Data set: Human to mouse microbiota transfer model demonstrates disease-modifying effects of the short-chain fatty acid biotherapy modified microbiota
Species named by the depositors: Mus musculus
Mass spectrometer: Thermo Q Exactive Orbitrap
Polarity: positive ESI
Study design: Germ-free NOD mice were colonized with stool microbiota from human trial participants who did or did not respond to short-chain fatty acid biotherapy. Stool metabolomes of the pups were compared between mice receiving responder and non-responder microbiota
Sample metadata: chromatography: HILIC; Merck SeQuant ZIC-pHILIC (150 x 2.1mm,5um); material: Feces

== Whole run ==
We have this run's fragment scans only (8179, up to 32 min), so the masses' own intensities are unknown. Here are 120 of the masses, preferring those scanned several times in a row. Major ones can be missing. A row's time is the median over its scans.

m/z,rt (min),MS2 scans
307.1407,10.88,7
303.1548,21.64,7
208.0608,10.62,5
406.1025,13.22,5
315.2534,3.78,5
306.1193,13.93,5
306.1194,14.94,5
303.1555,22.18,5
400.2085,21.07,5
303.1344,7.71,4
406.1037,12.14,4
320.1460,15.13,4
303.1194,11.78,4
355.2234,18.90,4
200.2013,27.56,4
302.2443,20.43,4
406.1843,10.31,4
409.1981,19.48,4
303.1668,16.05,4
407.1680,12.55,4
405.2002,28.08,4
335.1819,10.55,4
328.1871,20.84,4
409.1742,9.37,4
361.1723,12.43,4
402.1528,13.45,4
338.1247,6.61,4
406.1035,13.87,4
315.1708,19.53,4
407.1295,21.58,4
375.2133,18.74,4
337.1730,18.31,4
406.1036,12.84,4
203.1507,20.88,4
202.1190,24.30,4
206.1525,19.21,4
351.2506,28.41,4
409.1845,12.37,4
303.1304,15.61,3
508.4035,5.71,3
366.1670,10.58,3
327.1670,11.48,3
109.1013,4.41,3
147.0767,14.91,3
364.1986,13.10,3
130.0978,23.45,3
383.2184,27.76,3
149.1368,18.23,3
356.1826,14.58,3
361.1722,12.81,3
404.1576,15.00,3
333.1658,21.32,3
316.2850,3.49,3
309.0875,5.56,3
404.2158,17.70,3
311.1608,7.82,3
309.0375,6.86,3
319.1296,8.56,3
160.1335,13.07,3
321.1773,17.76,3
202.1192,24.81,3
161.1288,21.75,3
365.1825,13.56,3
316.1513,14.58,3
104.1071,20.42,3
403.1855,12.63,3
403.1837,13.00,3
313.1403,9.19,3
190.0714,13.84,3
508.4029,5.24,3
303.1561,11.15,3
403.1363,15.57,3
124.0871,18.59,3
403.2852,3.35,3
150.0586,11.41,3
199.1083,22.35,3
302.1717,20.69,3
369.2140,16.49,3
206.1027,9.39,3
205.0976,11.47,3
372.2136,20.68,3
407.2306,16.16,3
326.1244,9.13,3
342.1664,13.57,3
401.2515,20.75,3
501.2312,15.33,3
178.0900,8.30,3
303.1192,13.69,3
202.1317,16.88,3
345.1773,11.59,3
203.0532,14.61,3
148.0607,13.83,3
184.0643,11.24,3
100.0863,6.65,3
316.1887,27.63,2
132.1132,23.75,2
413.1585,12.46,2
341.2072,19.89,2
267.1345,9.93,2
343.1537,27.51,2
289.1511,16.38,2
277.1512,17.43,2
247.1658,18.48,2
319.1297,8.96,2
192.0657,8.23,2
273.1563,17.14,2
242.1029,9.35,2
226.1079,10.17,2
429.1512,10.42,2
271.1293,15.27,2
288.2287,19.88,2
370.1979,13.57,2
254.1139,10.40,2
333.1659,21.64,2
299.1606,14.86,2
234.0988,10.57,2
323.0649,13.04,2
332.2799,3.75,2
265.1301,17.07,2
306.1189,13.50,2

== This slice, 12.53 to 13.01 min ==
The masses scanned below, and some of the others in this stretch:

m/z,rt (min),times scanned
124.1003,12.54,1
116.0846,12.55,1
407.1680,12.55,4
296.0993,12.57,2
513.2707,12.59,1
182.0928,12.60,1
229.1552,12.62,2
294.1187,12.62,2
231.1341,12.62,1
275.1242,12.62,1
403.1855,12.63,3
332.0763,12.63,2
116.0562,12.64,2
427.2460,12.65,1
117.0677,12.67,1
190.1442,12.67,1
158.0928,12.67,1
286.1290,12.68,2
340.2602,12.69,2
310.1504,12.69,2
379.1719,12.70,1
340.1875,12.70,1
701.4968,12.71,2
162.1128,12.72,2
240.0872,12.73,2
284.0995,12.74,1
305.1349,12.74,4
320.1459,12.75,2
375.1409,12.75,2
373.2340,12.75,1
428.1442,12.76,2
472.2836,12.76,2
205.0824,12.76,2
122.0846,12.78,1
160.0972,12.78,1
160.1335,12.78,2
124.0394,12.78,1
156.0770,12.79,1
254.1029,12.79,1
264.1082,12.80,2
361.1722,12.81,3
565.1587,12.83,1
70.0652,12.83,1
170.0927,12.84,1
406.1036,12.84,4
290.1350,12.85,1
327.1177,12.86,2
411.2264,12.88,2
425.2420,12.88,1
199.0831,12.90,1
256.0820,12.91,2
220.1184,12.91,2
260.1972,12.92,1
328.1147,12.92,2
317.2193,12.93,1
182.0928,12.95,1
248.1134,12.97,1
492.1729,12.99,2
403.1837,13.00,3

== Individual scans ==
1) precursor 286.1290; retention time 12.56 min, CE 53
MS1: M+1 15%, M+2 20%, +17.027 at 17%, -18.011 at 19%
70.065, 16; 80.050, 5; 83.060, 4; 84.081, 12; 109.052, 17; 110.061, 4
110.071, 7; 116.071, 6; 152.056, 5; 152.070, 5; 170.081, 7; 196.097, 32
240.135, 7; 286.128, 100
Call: Tentative composition C13H20NO6+. This spectrum alone may not be enough to confirm it.
Chance of each structure for C13H19NO6 [M+H]+: OCC1OC(OCCc2ccccn2)C(O)C(O)C1O (in silico) 0.14; none of these 0.86
Assigned peaks: 286.128 = C13H20NO6+ precursor; 196.097 = C10H14NO3+ (loss of C3H6O3); 170.081 = C8H12NO3+; 152.070 = C8H10NO2+; 152.056 = C4H10NO5+; 116.071 = C5H10NO2+; 110.061 = C6H8NO+; 109.052 = C6H7NO+•; 84.081 = C5H10N+; 80.050 = C5H6N+; 70.065 = C4H8N+

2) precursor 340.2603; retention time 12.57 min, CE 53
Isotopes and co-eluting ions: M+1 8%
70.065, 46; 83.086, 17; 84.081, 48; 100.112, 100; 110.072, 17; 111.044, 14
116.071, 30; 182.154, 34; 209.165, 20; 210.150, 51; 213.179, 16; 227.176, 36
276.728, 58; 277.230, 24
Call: Small ions: 116.071 C5H10NO2+, 111.044 C6H7O2+, 110.072 C5H8N3+, 100.112 C6H14N+, 84.081 C5H10N+, 83.086 C6H11+, 70.065 C4H8N+. Often a marker: 110.072 (histidine immonium), 84.081 (lysine or pipecolate immonium), 70.065 (proline immonium); isomers are possible.

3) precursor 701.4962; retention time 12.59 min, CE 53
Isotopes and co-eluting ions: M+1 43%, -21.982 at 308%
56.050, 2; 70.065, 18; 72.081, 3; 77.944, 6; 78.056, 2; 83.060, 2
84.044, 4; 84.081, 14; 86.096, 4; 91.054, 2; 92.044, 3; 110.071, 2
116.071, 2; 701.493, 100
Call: Small ions: 116.071 C5H10NO2+, 110.071 C5H8N3+, 91.054 C7H7+, 86.096 C5H12N+, 84.081 C5H10N+, 84.044 C4H6NO+, 83.060 C4H7N2+, 72.081 C4H10N+, 70.065 C4H8N+, 56.050 C3H6N+. Often a marker: 86.096 (leucine or isoleucine immonium), 84.081 (lysine or pipecolate immonium), 84.044 (glutamate or glutamine fragment); isomers are possible.

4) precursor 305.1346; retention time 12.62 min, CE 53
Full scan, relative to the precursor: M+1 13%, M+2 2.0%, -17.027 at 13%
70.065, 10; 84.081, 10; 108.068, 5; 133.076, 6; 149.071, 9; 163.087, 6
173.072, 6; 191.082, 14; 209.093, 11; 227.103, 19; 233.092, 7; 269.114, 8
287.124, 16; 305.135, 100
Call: [M+H]+ of C12H20N2O7; probably Deoxyfructosazine, OCC(O)C(O)Cc1cnc(C(O)C(O)C(O)CO)cn1 or a near isomer. Class: Diazines.
Chance of each structure for C12H20N2O7 [M+H]+: Deoxyfructosazine, OCC(O)C(O)Cc1cnc(C(O)C(O)C(O)CO)cn1 0.20; OCC(O)C(O)Cc1cncc(C(O)C(O)C(O)CO)n1 0.14; none of these 0.66
Assigned peaks: 305.135 = C12H21N2O7+ precursor; 287.124 = C12H19N2O6+ (loss of H2O); 269.114 = C12H17N2O5+ (loss of 2 H2O); 233.092 = C12H13N2O3+; 227.103 = C10H15N2O4+ (loss of C2H6O3); 209.093 = C10H13N2O3+; 191.082 = C10H11N2O2+; 173.072 = C10H9N2O+; 163.087 = C9H11N2O+; 149.071 = C8H9N2O+; 133.076 = C8H9N2+; 108.068 = C6H8N2+•; 84.081 = C5H10N+; 70.065 = C4H8N+

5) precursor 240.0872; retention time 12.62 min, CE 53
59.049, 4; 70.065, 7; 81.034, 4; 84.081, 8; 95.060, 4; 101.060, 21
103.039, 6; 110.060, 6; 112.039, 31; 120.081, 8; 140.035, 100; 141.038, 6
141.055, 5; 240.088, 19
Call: Ion C11H14NO5+, likely [M+H]+ of C11H13NO5; structure open.
Assigned peaks: 240.088 = C11H14NO5+ precursor; 141.055 = C7H9O3+ (loss of C4H5NO2); 140.035 = C6H6NO3+; 120.081 = C8H10N+; 112.039 = C5H6NO2+; 110.060 = C6H8NO+; 103.039 = C4H7O3+; 101.060 = C5H9O2+; 84.081 = C5H10N+; 81.034 = C5H5O+; 70.065 = C4H8N+; 59.049 = C3H7O+

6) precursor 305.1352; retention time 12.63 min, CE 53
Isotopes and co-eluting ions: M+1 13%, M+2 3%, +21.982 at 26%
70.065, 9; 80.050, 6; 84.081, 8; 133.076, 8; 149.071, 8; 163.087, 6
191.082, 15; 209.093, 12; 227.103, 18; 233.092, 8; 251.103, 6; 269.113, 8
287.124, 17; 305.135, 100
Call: [M+H]+ of C12H20N2O7; probably Deoxyfructosazine, OCC(O)C(O)Cc1cnc(C(O)C(O)C(O)CO)cn1 or a near isomer. Class: Diazines.
Chance of each structure for C12H20N2O7 [M+H]+: Deoxyfructosazine, OCC(O)C(O)Cc1cnc(C(O)C(O)C(O)CO)cn1 0.20; OCC(O)C(O)Cc1cncc(C(O)C(O)C(O)CO)n1 0.14; none of these 0.66
Assigned peaks: 305.135 = C12H21N2O7+ precursor; 287.124 = C12H19N2O6+ (loss of H2O); 269.113 = C12H17N2O5+ (loss of 2 H2O); 251.103 = C12H15N2O4+ (loss of 3 H2O); 233.092 = C12H13N2O3+; 227.103 = C10H15N2O4+ (loss of C2H6O3); 209.093 = C10H13N2O3+; 191.082 = C10H11N2O2+; 163.087 = C9H11N2O+; 149.071 = C8H9N2O+; 133.076 = C8H9N2+; 84.081 = C5H10N+; 80.050 = C5H6N+; 70.065 = C4H8N+

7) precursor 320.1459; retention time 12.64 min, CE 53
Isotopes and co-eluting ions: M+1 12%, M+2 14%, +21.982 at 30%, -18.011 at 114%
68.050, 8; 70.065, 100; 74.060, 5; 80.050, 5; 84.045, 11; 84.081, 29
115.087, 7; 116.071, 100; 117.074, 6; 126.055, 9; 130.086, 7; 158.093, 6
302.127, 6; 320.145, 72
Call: Tentative composition C12H22N3O7+.
Assigned peaks: 320.145 = C12H22N3O7+ precursor; 158.093 = C6H12N3O2+; 130.086 = C6H12NO2+; 126.055 = C6H8NO2+; 116.071 = C5H10NO2+; 115.087 = C5H11N2O+; 84.081 = C5H10N+; 84.045 = C4H6NO+; 80.050 = C5H6N+; 74.060 = C3H8NO+; 70.065 = C4H8N+; 68.050 = C4H6N+

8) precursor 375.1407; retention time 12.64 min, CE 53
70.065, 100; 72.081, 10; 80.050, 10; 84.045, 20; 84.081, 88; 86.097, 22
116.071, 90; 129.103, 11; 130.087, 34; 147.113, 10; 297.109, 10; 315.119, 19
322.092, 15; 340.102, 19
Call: Candidate ion formulas, none certain: C15H23N2O9+, score 0.89. Top candidate: [M+H]+ of C15H22N2O9. Assuming C15H23N2O9+: fragment formulas: 340.102 C15H18NO8+, 322.092 C15H16NO7+, 315.119 C13H19N2O7+, 297.109 C13H17N2O6+, 147.113 C6H15N2O2+, 130.087 C6H12NO2+, 129.103 C6H13N2O+, 116.071 C5H10NO2+, 86.097 C5H12N+, 84.081 C5H10N+, 84.045 C4H6NO+, 80.050 C5H6N+, 72.081 C4H10N+, 70.065 C4H8N+. The spectrum may be mixed.

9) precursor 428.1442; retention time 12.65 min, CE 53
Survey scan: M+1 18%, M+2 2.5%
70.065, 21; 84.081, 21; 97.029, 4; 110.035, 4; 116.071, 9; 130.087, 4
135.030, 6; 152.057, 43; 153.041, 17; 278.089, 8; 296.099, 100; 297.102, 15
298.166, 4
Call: Small ions: 135.030 C5H3N4O+, 116.071 C5H10NO2+, 84.081 C5H10N+, 70.065 C4H8N+. Often a marker: 84.081 (lysine or pipecolate immonium), 70.065 (proline immonium); isomers are possible.

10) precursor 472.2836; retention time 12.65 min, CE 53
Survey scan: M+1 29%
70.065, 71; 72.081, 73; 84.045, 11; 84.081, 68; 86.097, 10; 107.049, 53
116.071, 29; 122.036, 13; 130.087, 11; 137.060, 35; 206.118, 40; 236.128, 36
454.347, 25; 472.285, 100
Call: Small ions: 137.060 C8H9O2+, 130.087 C6H12NO2+, 116.071 C5H10NO2+, 107.049 C7H7O+, 86.097 C5H12N+, 84.081 C5H10N+, 84.045 C4H6NO+, 72.081 C4H10N+, 70.065 C4H8N+. Often a marker: 84.081 (lysine or pipecolate immonium), 84.045 (glutamate or glutamine fragment), 70.065 (proline immonium); isomers are possible. Candidate ion formulas, none certain: C23H42N3O5S+, score 0.29.

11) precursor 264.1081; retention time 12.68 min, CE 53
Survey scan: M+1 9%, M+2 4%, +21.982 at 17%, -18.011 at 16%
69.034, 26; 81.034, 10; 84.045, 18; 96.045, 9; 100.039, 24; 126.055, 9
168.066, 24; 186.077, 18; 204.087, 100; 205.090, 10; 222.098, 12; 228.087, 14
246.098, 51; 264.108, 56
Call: Ion C10H18NO7+, likely [M+H]+ of C10H17NO7; structure open.
Assigned peaks: 264.108 = C10H18NO7+ precursor; 246.098 = C10H16NO6+ (loss of H2O); 228.087 = C10H14NO5+ (loss of 2 H2O); 222.098 = C8H16NO6+ (loss of C2H2O); 204.087 = C8H14NO5+ (loss of C2H4O2); 186.077 = C8H12NO4+ (loss of C2H6O3); 168.066 = C8H10NO3+; 126.055 = C6H8NO2+; 100.039 = C4H6NO2+; 96.045 = C5H6NO+; 84.045 = C4H6NO+; 81.034 = C5H5O+; 69.034 = C4H5O+

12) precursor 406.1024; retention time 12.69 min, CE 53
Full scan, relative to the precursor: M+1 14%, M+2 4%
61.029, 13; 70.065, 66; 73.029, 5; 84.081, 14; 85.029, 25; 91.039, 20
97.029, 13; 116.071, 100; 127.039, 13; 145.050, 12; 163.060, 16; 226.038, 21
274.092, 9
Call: Mass differences fit C6H12O6 to 226.038. Small ions: 163.060 C6H11O5+, 145.050 C6H9O4+, 127.039 C6H7O3+, 116.071 C5H10NO2+, 97.029 C5H5O2+, 91.039 C3H7O3+, 85.029 C4H5O2+, 84.081 C5H10N+, 70.065 C4H8N+, 61.029 C2H5O2+. Often a marker: 163.060 (hexose oxonium), 70.065 (proline immonium); isomers are possible. Candidate ion formulas, none certain: C12H24NO12S+, score 0.35; C14H21N3O9P+, score 0.09.

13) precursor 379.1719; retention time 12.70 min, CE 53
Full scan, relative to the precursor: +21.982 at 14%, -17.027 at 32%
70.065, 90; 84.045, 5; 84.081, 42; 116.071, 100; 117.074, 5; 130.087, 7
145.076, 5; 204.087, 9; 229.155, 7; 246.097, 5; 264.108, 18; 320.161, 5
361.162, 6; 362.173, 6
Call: Tentative composition C15H27N2O9+.
Assigned peaks: 361.162 = C15H25N2O8+ (loss of H2O); 264.108 = C10H18NO7+; 246.097 = C10H16NO6+; 229.155 = C11H21N2O3+; 204.087 = C8H14NO5+; 145.076 = C9H9N2+; 130.087 = C6H12NO2+; 116.071 = C5H10NO2+; 84.081 = C5H10N+; 84.045 = C4H6NO+; 70.065 = C4H8N+

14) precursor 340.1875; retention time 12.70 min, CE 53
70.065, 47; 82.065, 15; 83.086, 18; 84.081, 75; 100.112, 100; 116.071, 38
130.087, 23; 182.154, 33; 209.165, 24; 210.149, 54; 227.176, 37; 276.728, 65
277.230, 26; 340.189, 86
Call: Small ions: 130.087 C6H12NO2+, 116.071 C5H10NO2+, 100.112 C6H14N+, 84.081 C5H10N+, 83.086 C6H11+, 82.065 C5H8N+, 70.065 C4H8N+. Often a marker: 84.081 (lysine or pipecolate immonium), 70.065 (proline immonium); isomers are possible. The spectrum may be mixed.

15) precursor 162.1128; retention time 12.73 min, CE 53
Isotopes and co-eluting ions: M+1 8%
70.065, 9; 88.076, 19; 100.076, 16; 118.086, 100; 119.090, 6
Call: Ion C7H16NO3+, likely [M]+ of C7H16NO3; structure open.
Chance of each structure for C7H16NO3 [M]+: C[N+](C)(C)CC(=O)OCCO (in silico) 0.17; none of these 0.83
Assigned peaks: 118.086 = C5H12NO2+ (loss of C2H4O); 100.076 = C5H10NO+ (loss of C2H6O2); 88.076 = C4H10NO+ (loss of C3H6O2); 70.065 = C4H8N+ (loss of C3H8O3)

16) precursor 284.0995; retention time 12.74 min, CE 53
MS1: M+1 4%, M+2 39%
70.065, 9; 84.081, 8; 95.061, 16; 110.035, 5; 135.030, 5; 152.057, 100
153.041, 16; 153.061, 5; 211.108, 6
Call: Ion C10H14N5O5+, likely [M+H]+ of C10H13N5O5; structure open.
Chance of each structure for C10H13N5O5 [M+H]+: Guanosine, Nc1nc2c(ncn2C2OC(CO)C(O)C2O)c(=O)[nH]1 0.46; Nc1[nH]c(=O)nc2c1ncn2C1(O)C(O)COC1CO 0.04; Nc1nc2c(ncn2CC2OC(O)C(O)C2O)c(=O)[nH]1 0.03; none of these 0.47
Assigned peaks: 153.041 = C5H5N4O2+; 152.057 = C5H6N5O+; 135.030 = C5H3N4O+; 110.035 = C4H4N3O+; 95.061 = C5H7N2+; 84.081 = C5H10N+; 70.065 = C4H8N+

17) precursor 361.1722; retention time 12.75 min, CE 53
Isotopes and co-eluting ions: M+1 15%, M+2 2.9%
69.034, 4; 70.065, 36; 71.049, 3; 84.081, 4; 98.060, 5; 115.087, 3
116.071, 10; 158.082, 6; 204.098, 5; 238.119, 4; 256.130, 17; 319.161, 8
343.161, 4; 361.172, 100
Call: Ion C14H25N4O7+, likely [M+H]+ of C14H24N4O7; structure open.
Chance of each structure for C14H24N4O7 [M+H]+: CC(=O)NC(CCCN=C1NC(=O)C(CC(O)C(O)CO)N1)C(=O)O (in silico) 0.20; none of these 0.80
Assigned peaks: 361.172 = C14H25N4O7+ precursor; 343.161 = C14H23N4O6+ (loss of H2O); 319.161 = C12H23N4O6+ (loss of C2H2O); 256.130 = C11H18N3O4+; 238.119 = C11H16N3O3+; 204.098 = C7H14N3O4+; 158.082 = C7H12NO3+; 116.071 = C5H10NO2+; 115.087 = C5H11N2O+; 98.060 = C5H8NO+; 84.081 = C5H10N+; 71.049 = C4H7O+; 70.065 = C4H8N+; 69.034 = C4H5O+

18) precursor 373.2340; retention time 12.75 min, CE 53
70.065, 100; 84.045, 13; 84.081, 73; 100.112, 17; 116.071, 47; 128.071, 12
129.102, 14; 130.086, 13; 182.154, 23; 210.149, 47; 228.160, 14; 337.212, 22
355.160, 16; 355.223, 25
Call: Ion C18H33N2O6+, likely [M+H]+ of C18H32N2O6; structure open. The spectrum may be mixed.
Chance of each structure for C18H32N2O6 [M+H]+: O=C(O)CCCCC(=O)NCCCCCCNC(=O)CCCCC(=O)O 0.26; none of these 0.74
Assigned peaks: 355.223 = C18H31N2O5+ (loss of H2O); 337.212 = C18H29N2O4+ (loss of 2 H2O); 228.160 = C12H22NO3+; 210.149 = C12H20NO2+; 182.154 = C11H20NO+; 130.086 = C6H12NO2+; 129.102 = C6H13N2O+; 128.071 = C6H10NO2+; 116.071 = C5H10NO2+; 100.112 = C6H14N+; 84.081 = C5H10N+; 84.045 = C4H6NO+; 70.065 = C4H8N+

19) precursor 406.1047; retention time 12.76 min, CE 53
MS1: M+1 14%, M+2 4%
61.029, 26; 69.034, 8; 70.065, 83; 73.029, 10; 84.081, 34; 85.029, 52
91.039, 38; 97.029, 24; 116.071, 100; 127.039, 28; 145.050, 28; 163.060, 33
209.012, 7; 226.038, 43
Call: Candidate ion formulas, none certain: C16H19F3N3O4S+, score 0.59; C21H16N3O6+, score 0.21; C16H21N3NaO6S+, score 0.20. Top candidate: [M+H]+ of C16H18F3N3O4S. Assuming C16H19F3N3O4S+: fragment formulas: 145.050 C6H9O4+, 116.071 C5H10NO2+, 97.029 C5H5O2+, 91.039 C3H7O3+, 85.029 C4H5O2+, 84.081 C5H10N+, 73.029 C3H5O2+, 70.065 C4H8N+, 69.034 C4H5O+, 61.029 C2H5O2+.

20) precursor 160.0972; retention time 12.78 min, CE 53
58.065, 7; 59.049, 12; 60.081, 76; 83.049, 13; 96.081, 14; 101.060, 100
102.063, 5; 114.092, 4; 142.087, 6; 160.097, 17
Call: Level 3: C7H13NO3 | [M+H]+ | C2:0 N-Acyl 5-aminovaleric acid or isomer | CC(=O)NCCCCC(=O)O. Belongs to Fatty Acyls.
Assigned peaks: 160.097 = C7H14NO3+ precursor; 114.092 = C6H12NO+ (loss of CH2O2); 101.060 = C5H9O2+ (loss of C2H5NO); 83.049 = C5H7O+ (loss of C2H7NO2); 60.081 = C3H10N+; 59.049 = C3H7O+; 58.065 = C3H8N+

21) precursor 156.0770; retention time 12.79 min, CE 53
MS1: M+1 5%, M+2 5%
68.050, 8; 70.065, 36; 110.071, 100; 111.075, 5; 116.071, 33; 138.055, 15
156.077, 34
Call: [M+H]+ of C6H9N3O2; best candidate, uncertain: histidine, NC(Cc1c[nH]cn1)C(=O)O. Class: Carboxylic acids and derivatives.
Chance of each structure for C6H9N3O2 [M+H]+: histidine, NC(Cc1c[nH]cn1)C(=O)O 0.65; none of these 0.35
Assigned peaks: 156.077 = C6H10N3O2+ precursor; 116.071 = C5H10NO2+ (loss of CN2); 110.071 = C5H8N3+ (loss of CH2O2); 70.065 = C4H8N+ (loss of C2H2N2O2); 68.050 = C4H6N+ (loss of C2H4N2O2)

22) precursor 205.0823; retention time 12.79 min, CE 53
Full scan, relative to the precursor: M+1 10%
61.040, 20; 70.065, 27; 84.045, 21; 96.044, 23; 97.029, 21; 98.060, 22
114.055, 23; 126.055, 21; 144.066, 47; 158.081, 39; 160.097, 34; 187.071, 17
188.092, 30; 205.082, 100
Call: The ion is C7H13N2O5+.
Assigned peaks: 205.082 = C7H13N2O5+ precursor; 187.071 = C7H11N2O4+ (loss of H2O); 144.066 = C6H10NO3+ (loss of CH3NO2); 126.055 = C6H8NO2+ (loss of CH5NO3); 114.055 = C5H8NO2+ (loss of C2H5NO3); 98.060 = C5H8NO+; 97.029 = C5H5O2+; 96.044 = C5H6NO+; 84.045 = C4H6NO+; 70.065 = C4H8N+

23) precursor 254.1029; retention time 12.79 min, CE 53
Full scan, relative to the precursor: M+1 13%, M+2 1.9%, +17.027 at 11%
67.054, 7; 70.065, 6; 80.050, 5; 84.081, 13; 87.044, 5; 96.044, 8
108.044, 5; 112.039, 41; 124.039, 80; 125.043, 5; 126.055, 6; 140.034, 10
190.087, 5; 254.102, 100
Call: The ion is C12H16NO5+.
Assigned peaks: 254.102 = C12H16NO5+ precursor; 190.087 = C11H12NO2+ (loss of CH2O2 + H2O); 140.034 = C6H6NO3+; 126.055 = C6H8NO2+; 124.039 = C6H6NO2+; 112.039 = C5H6NO2+; 108.044 = C6H6NO+; 96.044 = C5H6NO+; 87.044 = C4H7O2+; 84.081 = C5H10N+; 80.050 = C5H6N+; 70.065 = C4H8N+; 67.054 = C5H7+

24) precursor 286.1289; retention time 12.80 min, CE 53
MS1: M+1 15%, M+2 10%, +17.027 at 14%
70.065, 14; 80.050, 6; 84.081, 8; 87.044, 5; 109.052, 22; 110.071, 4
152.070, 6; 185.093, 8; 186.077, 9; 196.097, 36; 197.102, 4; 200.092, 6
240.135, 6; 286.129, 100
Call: Tentative composition C13H20NO6+. This spectrum alone may not be enough to confirm it.
Chance of each structure for C13H19NO6 [M+H]+: OCC1OC(OCCc2ccccn2)C(O)C(O)C1O (in silico) 0.14; none of these 0.86
Assigned peaks: 286.129 = C13H20NO6+ precursor; 200.092 = C9H14NO4+ (loss of C4H6O2); 196.097 = C10H14NO3+ (loss of C3H6O3); 186.077 = C8H12NO4+; 152.070 = C8H10NO2+; 109.052 = C6H7NO+•; 87.044 = C4H7O2+; 84.081 = C5H10N+; 80.050 = C5H6N+; 70.065 = C4H8N+

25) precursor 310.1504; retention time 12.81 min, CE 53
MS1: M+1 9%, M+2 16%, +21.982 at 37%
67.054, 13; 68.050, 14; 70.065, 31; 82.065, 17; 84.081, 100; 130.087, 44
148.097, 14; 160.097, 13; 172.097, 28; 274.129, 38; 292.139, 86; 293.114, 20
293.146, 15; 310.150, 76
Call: Ion C12H24NO8+, likely [M+H]+ of C12H23NO8; structure open.
Assigned peaks: 310.150 = C12H24NO8+ precursor; 292.139 = C12H22NO7+ (loss of H2O); 274.129 = C12H20NO6+ (loss of 2 H2O); 172.097 = C8H14NO3+; 160.097 = C7H14NO3+; 148.097 = C6H14NO3+; 130.087 = C6H12NO2+; 84.081 = C5H10N+; 82.065 = C5H8N+; 70.065 = C4H8N+; 68.050 = C4H6N+; 67.054 = C5H7+

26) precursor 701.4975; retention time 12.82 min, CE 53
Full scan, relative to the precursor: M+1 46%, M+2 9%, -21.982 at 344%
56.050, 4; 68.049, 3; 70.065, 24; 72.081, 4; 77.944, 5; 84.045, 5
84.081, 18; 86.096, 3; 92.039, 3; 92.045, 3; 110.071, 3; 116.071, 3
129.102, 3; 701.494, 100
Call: Small ions: 129.102 C6H13N2O+, 116.071 C5H10NO2+, 110.071 C5H8N3+, 86.096 C5H12N+, 84.081 C5H10N+, 84.045 C4H6NO+, 72.081 C4H10N+, 70.065 C4H8N+, 68.049 C4H6N+, 56.050 C3H6N+. Often a marker: 84.081 (lysine or pipecolate immonium), 84.045 (glutamate or glutamine fragment), 70.065 (proline immonium); isomers are possible.

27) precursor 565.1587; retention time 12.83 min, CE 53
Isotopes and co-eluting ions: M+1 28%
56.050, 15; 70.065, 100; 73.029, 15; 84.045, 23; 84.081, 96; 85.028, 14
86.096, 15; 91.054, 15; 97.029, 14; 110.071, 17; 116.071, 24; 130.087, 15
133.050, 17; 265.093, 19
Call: Small ions: 133.050 C5H9O4+, 130.087 C6H12NO2+, 116.071 C5H10NO2+, 110.071 C5H8N3+, 97.029 C5H5O2+, 91.054 C7H7+, 86.096 C5H12N+, 85.028 C4H5O2+, 84.081 C5H10N+, 84.045 C4H6NO+, 73.029 C3H5O2+, 70.065 C4H8N+, 56.050 C3H6N+. Often a marker: 110.071 (histidine immonium), 84.081 (lysine or pipecolate immonium), 84.045 (glutamate or glutamine fragment); isomers are possible.

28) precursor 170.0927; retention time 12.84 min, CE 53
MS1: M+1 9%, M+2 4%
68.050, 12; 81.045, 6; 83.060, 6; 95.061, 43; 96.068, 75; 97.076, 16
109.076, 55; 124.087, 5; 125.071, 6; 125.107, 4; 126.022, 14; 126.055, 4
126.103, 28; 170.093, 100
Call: [M+H]+, C7H11N3O2, Cn1cncc1CC(N)C(=O)O, 3-methylhistidine [level 2] Ambiguous: 1-Methyl-L-histidine (Cn1cnc(CC(N)C(=O)O)c1) fits too. Class: Carboxylic acids and derivatives.
Assigned peaks: 170.093 = C7H12N3O2+ precursor; 126.103 = C6H12N3+ (loss of CO2); 125.071 = C6H9N2O+ (loss of CH3NO); 109.076 = C6H9N2+ (loss of CH3NO2); 97.076 = C5H9N2+ (loss of C2H3NO2); 95.061 = C5H7N2+ (loss of C2H5NO2); 83.060 = C4H7N2+ (loss of C3H5NO2); 81.045 = C4H5N2+ (loss of C3H7NO2); 68.050 = C4H6N+

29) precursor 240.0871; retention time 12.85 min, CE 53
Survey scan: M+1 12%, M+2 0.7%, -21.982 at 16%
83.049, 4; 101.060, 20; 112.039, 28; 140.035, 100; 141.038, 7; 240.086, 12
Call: Ion C11H14NO5+, likely [M+H]+ of C11H13NO5; structure open. Class: Pyridines and derivatives.
Assigned peaks: 240.086 = C11H14NO5+ precursor; 140.035 = C6H6NO3+; 112.039 = C5H6NO2+; 101.060 = C5H9O2+; 83.049 = C5H7O+

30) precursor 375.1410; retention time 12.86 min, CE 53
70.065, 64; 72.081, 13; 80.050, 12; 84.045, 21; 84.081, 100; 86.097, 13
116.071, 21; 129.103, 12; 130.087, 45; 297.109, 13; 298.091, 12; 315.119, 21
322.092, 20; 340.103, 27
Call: Candidate ion formulas, none certain: C15H23N2O9+, score 0.71. Top candidate: [M+H]+ of C15H22N2O9. Assuming C15H23N2O9+: fragment formulas: 340.103 C15H18NO8+, 322.092 C15H16NO7+, 315.119 C13H19N2O7+, 297.109 C13H17N2O6+, 130.087 C6H12NO2+, 129.103 C6H13N2O+, 116.071 C5H10NO2+, 86.097 C5H12N+, 84.081 C5H10N+, 84.045 C4H6NO+, 80.050 C5H6N+, 72.081 C4H10N+, 70.065 C4H8N+. The spectrum may be mixed.

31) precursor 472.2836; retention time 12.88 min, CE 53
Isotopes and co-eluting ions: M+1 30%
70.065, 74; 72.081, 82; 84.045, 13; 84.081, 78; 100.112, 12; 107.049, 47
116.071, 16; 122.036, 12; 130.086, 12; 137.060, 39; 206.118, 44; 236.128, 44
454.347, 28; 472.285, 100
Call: Small ions: 137.060 C8H9O2+, 130.086 C6H12NO2+, 116.071 C5H10NO2+, 107.049 C7H7O+, 100.112 C6H14N+, 84.081 C5H10N+, 84.045 C4H6NO+, 72.081 C4H10N+, 70.065 C4H8N+. Often a marker: 84.081 (lysine or pipecolate immonium), 84.045 (glutamate or glutamine fragment), 70.065 (proline immonium); isomers are possible. Candidate ion formulas, none certain: C24H43NO6P+, score 0.49.

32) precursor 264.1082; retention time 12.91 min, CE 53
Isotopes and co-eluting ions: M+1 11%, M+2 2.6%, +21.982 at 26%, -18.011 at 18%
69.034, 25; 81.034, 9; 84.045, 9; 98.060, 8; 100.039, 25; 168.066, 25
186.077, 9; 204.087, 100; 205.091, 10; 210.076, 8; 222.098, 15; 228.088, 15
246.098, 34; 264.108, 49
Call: Ion C10H18NO7+, likely [M+H]+ of C10H17NO7; structure open.
Assigned peaks: 264.108 = C10H18NO7+ precursor; 246.098 = C10H16NO6+ (loss of H2O); 228.088 = C10H14NO5+ (loss of 2 H2O); 222.098 = C8H16NO6+ (loss of C2H2O); 210.076 = C10H12NO4+ (loss of 3 H2O); 204.087 = C8H14NO5+ (loss of C2H4O2); 186.077 = C8H12NO4+ (loss of C2H6O3); 168.066 = C8H10NO3+; 100.039 = C4H6NO2+; 98.060 = C5H8NO+; 84.045 = C4H6NO+; 81.034 = C5H5O+; 69.034 = C4H5O+

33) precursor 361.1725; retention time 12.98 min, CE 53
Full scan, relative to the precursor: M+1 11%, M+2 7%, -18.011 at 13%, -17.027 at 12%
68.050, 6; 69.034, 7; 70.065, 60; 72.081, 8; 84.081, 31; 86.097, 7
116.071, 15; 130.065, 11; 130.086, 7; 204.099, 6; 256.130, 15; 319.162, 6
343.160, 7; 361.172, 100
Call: Ion C14H25N4O7+, likely [M+H]+ of C14H24N4O7; structure open.
Chance of each structure for C14H24N4O7 [M+H]+: CC(=O)NC(CCCN=C1NC(=O)C(CC(O)C(O)CO)N1)C(=O)O (in silico) 0.20; none of these 0.80
Assigned peaks: 361.172 = C14H25N4O7+ precursor; 319.162 = C12H23N4O6+ (loss of C2H2O); 256.130 = C11H18N3O4+; 204.099 = C7H14N3O4+; 130.086 = C6H12NO2+; 130.065 = C9H8N+; 116.071 = C5H10NO2+; 86.097 = C5H12N+; 84.081 = C5H10N+; 72.081 = C4H10N+; 70.065 = C4H8N+; 69.034 = C4H5O+; 68.050 = C4H6N+

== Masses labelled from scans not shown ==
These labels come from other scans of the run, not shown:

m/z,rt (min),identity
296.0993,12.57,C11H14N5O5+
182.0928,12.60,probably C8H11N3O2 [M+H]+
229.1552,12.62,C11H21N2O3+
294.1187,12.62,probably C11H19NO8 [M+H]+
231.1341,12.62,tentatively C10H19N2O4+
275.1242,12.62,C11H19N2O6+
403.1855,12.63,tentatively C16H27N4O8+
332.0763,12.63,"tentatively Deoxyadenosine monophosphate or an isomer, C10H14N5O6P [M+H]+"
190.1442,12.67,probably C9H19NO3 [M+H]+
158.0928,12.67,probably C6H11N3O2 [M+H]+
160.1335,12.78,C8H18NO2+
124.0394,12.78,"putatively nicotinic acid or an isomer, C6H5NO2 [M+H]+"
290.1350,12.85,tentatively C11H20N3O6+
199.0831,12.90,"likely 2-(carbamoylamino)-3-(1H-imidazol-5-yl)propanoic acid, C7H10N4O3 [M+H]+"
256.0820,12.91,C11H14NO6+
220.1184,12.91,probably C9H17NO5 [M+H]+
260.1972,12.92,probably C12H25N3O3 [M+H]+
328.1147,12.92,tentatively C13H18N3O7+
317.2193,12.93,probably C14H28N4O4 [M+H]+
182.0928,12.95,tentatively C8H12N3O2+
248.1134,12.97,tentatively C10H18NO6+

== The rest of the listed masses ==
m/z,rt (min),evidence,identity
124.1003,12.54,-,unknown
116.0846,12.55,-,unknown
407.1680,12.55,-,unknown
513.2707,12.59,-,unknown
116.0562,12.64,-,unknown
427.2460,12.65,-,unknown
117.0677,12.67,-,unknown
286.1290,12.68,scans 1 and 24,tentatively C13H20NO6+
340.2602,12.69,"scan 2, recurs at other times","unknown (perhaps background, or a peak's tail)"
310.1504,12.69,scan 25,probably C12H23NO8 [M+H]+
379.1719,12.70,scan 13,tentatively C15H27N2O9+
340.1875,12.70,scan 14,unknown
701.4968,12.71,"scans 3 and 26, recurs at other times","unknown (perhaps background, or a peak's tail)"
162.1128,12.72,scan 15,probably C7H16NO3 [M]+
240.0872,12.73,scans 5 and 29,probably C11H13NO5 [M+H]+
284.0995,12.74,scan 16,probably C10H13N5O5 [M+H]+
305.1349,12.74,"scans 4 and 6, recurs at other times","likely Deoxyfructosazine or an isomer, C12H20N2O7 [M+H]+ (perhaps background, or a peak's tail)"
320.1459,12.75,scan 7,tentatively C12H22N3O7+
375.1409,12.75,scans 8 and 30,unknown
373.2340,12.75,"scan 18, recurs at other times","probably C18H32N2O6 [M+H]+ (the spectrum may be mixed) (perhaps background, or a peak's tail)"
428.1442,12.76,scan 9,unknown
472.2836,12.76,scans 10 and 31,unknown
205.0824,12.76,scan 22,C7H13N2O5+
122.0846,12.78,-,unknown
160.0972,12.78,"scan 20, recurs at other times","tentatively C2:0 N-Acyl 5-aminovaleric acid or an isomer, C7H13NO3 [M+H]+ (perhaps background, or a peak's tail)"
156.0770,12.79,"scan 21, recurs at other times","tentatively histidine, C6H9N3O2 [M+H]+ (perhaps background, or a peak's tail)"
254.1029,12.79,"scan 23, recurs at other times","C12H16NO5+ (perhaps background, or a peak's tail)"
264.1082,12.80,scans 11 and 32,probably C10H17NO7 [M+H]+
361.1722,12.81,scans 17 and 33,probably C14H24N4O7 [M+H]+
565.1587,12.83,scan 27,unknown
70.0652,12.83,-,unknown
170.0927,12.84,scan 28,"putatively 3-methylhistidine or an isomer, C7H11N3O2 [M+H]+"
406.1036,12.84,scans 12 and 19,unknown
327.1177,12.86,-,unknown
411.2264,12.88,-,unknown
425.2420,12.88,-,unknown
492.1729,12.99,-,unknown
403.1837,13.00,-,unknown